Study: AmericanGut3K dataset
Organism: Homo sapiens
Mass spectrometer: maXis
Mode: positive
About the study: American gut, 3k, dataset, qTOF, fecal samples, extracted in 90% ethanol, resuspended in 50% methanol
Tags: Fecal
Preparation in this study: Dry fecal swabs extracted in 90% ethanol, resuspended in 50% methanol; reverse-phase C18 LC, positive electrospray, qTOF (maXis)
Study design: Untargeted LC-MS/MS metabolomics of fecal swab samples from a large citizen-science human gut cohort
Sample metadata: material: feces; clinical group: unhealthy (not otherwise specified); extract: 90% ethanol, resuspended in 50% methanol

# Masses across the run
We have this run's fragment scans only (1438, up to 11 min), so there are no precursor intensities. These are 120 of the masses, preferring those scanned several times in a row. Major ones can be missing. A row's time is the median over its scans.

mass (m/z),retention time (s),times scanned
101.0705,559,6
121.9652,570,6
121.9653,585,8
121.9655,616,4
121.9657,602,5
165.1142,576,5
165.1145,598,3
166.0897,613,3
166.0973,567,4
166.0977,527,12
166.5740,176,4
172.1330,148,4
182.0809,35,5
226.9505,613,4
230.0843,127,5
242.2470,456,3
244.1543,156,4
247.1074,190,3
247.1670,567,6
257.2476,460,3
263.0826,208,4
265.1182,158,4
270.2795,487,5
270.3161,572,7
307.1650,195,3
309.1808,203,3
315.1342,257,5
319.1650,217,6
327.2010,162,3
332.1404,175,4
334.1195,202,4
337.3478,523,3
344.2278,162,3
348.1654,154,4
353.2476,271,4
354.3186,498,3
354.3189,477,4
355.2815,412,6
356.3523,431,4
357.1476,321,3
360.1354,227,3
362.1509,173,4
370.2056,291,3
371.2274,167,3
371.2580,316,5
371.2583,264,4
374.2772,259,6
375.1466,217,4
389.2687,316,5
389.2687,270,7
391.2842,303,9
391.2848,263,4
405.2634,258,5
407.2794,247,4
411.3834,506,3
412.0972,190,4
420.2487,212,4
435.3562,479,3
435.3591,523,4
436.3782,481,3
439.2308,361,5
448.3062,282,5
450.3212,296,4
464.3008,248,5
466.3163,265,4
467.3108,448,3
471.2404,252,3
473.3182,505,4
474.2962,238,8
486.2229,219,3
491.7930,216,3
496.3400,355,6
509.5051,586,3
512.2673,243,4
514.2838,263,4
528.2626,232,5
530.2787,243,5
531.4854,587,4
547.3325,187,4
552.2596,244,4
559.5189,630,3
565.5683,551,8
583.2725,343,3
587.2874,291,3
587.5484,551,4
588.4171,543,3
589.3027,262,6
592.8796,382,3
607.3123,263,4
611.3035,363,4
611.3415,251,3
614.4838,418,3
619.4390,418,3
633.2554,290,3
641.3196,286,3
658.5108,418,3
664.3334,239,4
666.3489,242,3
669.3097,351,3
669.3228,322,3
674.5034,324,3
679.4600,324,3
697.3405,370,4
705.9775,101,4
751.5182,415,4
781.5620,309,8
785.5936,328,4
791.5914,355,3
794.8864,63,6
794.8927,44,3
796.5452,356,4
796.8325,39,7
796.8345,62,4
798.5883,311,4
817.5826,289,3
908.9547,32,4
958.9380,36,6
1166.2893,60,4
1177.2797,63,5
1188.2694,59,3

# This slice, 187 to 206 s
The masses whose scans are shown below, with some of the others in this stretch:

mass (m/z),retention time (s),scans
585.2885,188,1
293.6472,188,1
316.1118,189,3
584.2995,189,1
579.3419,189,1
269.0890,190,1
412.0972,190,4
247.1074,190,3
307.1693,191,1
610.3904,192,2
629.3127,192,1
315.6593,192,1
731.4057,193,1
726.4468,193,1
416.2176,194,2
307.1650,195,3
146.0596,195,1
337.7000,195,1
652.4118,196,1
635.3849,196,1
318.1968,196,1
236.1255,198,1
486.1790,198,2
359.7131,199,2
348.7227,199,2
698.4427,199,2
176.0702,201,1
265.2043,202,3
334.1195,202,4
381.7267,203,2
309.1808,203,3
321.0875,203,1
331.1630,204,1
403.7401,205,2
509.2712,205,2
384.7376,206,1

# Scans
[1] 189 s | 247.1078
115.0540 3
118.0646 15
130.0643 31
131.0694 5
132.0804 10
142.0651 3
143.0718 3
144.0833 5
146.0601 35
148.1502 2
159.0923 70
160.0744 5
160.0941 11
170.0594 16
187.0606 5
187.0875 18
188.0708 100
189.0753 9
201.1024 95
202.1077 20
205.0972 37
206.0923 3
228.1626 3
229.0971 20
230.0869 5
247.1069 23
[M+H]+, C13H14N2O3, CC(=O)NC(Cc1c[nH]c2ccccc12)C(=O)O, N-Acetyltryptophan [level 2]. Class: Carboxylic acids and derivatives.

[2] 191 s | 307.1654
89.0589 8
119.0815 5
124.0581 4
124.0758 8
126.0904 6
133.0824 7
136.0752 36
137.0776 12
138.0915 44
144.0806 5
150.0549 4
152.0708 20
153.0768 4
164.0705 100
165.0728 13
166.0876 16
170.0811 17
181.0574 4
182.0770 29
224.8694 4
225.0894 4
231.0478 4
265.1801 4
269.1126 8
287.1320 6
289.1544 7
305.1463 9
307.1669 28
Ion formula C16H23N2O4+; adduct and structure open.

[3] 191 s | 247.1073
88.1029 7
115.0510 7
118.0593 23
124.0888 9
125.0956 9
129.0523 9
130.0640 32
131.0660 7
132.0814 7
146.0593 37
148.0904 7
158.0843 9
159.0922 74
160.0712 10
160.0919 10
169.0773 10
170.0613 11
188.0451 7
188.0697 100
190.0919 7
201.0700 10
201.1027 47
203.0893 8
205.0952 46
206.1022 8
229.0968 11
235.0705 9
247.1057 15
Neutral losses: H2O to 229.0968, C2H2O to 205.0952. Ion formula C13H15N2O3+; adduct and structure open. Another ion of the same compound would help confirm this.

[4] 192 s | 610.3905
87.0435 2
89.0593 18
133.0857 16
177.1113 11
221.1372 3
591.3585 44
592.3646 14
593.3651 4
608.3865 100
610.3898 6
Likely HO-PEG13-OH, OCCOCCOCCOCCOCCOCCOCCOCCOCCOCCOCCOCCOCCO (C26H54O14, [M+NH4]+). What was isolated is the M+2 isotope of that ion.

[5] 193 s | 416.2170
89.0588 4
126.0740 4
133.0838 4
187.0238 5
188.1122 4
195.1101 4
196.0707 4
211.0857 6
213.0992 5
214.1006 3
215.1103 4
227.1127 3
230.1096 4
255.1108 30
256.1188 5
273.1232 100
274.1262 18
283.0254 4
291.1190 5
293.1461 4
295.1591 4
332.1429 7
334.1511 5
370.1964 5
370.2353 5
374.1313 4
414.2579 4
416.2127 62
Ranked ion formulas (unconfirmed): C18H36NNaO6P+ 0.12. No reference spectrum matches.

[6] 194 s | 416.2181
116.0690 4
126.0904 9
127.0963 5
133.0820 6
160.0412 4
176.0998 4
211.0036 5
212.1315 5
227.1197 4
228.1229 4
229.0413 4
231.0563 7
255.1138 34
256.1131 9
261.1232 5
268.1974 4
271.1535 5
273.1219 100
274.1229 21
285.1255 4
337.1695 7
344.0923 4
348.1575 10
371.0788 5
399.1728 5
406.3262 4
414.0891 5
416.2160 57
Tentative composition C22H30N3O5+.

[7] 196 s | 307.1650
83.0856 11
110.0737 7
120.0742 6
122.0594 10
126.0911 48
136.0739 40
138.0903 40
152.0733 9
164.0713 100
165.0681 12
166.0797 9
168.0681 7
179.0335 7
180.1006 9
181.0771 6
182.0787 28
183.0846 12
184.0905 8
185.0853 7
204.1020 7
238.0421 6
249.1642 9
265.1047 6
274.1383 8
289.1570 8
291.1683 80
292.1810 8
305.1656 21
Tentative composition C16H23N2O4+. A better scan would help confirm this.

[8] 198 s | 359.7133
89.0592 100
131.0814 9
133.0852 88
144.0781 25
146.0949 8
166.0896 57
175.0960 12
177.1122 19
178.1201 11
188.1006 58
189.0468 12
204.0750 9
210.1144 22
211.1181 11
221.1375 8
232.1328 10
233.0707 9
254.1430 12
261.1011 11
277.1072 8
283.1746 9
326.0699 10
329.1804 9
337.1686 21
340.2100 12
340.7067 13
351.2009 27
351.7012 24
Small ions: 131.0814 C5H11N2O2+, 89.0592 C4H9O2+. Possible markers: 89.0592 (polyethylene glycol unit). No confident formula. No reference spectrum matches.

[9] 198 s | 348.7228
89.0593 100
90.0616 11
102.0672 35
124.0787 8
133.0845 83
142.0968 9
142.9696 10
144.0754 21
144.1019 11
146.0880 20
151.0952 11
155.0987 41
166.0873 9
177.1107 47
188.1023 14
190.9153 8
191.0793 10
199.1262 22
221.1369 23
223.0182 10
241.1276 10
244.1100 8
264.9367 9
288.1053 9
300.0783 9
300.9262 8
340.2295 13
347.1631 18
Small ions: 144.1019 C7H14NO2+, 142.0968 C6H12N3O+, 89.0593 C4H9O2+. Possible markers: 89.0593 (polyethylene glycol unit). No confident formula. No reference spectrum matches.

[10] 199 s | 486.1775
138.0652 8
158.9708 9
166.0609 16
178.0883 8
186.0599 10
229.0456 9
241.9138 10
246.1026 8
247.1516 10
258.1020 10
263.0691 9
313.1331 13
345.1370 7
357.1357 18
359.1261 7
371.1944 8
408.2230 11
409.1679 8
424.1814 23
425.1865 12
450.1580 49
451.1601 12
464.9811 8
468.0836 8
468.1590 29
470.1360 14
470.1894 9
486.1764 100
Small ions: 138.0652 C6H8N3O+. No confident formula. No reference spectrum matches.

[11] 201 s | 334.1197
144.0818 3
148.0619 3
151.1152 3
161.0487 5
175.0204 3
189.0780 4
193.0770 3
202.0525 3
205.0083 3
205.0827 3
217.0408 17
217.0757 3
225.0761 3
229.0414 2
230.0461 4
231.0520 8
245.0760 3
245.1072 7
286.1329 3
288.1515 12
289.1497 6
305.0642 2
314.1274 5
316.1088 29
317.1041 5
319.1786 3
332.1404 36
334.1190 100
Neutral losses: H2O to 316.1088. Ion C16H17FN3O4+, likely [M+H]+ of C16H16FN3O4; structure open. Likely class: Quinolines and derivatives.
Candidates for C16H16FN3O4 [M+H]+, with the chance of each: CCn1cc(C(=O)O)c(=O)c2cc(F)c(N3CCNC(=O)C3)cc21 26%; O=CNCCNc1cc2c(cc1F)c(=O)c(C(=O)O)cn2C1CC1 (in silico) 11%; other 63%

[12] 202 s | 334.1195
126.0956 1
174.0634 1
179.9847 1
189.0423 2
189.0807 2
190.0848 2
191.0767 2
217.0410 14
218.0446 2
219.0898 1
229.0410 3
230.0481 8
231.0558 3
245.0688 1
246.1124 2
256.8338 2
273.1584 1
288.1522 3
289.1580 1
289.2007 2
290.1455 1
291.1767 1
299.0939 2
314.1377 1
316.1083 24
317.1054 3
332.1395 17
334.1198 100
Ion C16H17FN3O4+, likely [M+H]+ of C16H16FN3O4; structure open. Likely class: Quinolines and derivatives.
Candidates for C16H16FN3O4 [M+H]+, with the chance of each: O=CNCCNc1cc2c(cc1F)c(=O)c(C(=O)O)cn2C1CC1 (in silico) 17%; CC1COc2c(N3CC(N)C3)c(F)cc3c(=O)c(C(=O)O)cn1c23 8%; other 75%

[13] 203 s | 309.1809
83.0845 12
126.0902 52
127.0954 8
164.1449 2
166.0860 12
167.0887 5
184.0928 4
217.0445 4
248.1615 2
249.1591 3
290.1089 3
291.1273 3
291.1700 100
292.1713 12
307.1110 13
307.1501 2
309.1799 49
Neutral losses: H2O to 291.1700. Tentative composition C16H25N2O4+. A better scan would help confirm this.

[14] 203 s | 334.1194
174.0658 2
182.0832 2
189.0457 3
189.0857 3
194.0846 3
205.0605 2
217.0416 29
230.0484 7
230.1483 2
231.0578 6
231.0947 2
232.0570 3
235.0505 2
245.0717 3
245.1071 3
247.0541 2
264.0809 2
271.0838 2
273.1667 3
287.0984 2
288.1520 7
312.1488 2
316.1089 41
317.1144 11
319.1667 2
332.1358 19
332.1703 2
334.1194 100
Neutral losses: H2O to 316.1089. Peaks explained: 316.1089 C16H15FN3O3+, 245.1071 C14H14FN2O+, 245.0717 C13H10FN2O2+. Ion C16H17FN3O4+, likely [M+H]+ of C16H16FN3O4; structure open.

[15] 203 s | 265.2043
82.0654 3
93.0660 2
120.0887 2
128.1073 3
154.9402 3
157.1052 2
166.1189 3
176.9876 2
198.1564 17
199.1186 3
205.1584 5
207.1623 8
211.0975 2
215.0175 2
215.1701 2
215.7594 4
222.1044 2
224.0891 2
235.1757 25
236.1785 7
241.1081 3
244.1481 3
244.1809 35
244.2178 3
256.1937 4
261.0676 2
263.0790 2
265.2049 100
Small ions: 128.1073 C7H14NO+, 82.0654 C5H8N+. No confident formula. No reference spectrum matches.

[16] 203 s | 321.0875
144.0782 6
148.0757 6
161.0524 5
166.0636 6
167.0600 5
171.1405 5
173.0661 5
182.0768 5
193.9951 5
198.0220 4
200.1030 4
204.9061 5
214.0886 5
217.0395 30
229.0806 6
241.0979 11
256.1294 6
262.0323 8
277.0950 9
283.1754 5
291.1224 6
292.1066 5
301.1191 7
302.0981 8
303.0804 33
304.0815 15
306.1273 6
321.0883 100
Likely metal adduct ion. A better scan would help confirm this.

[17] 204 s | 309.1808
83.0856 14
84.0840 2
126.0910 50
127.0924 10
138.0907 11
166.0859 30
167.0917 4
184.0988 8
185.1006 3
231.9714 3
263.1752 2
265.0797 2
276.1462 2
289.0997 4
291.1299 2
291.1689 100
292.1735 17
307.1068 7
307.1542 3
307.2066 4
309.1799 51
Neutral losses: H2O to 291.1689. Tentative composition C16H25N2O4+. A better scan would help confirm this.

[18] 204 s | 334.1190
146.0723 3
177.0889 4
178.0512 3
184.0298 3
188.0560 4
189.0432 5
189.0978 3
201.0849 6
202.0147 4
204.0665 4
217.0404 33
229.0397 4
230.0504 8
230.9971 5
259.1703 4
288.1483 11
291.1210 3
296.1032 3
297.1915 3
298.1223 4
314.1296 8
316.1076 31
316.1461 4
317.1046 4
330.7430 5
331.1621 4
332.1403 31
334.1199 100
Neutral losses: H2O to 316.1076. Ion formula C16H17FN3O4+; adduct and structure open. A better scan would help confirm this.

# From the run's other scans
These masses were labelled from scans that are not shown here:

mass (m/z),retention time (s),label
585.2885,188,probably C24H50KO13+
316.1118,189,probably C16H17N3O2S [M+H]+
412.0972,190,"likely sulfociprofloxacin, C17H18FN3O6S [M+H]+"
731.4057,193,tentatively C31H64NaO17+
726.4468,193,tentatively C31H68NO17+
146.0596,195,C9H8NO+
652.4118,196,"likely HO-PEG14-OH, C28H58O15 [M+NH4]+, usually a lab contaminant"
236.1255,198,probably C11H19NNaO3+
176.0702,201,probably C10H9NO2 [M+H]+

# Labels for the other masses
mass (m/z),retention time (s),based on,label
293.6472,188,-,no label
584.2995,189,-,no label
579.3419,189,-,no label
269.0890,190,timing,probably [M+Na]+ of the molecule that gives 247.1074 (putatively N-Acetyltryptophan)
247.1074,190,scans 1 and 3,"putatively N-Acetyltryptophan, C13H14N2O3 [M+H]+"
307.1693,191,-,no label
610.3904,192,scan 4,perhaps an isotope peak of C26H58NO14+
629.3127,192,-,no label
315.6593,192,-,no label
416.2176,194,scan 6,tentatively C22H30N3O5+
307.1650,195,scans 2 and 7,C16H23N2O4+
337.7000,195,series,"probably a PEG-type polymer or detergent, in a series with steps of C2H4O"
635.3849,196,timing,"probably [M+H]+ of the molecule that gives 652.4118 (likely HO-PEG14-OH), usually a lab contaminant"
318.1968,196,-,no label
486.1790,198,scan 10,no label
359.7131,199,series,"probably a PEG-type polymer or detergent, in a series with steps of C2H4O"
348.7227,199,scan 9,no label
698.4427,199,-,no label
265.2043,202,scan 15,no label
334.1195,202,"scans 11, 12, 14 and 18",probably C16H16FN3O4 [M+H]+
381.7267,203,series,"probably a PEG-type polymer or detergent, in a series with steps of C2H4O"
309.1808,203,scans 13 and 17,tentatively C16H25N2O4+
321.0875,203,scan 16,probably a metal adduct ion
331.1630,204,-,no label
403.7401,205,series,"probably a PEG-type polymer or detergent, in a series with steps of C2H4O"
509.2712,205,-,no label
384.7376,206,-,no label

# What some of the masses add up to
- At 190 s, 2 masses probably come from one molecule, putatively N-Acetyltryptophan (C13H14N2O3): 247.1074 [M+H]+ and 269.0890 [M+Na]+.
- At 196 s, 2 masses probably come from one molecule, likely HO-PEG14-OH (C28H58O15), usually a lab contaminant: 652.4118 [M+NH4]+ and 635.3849 [M+H]+.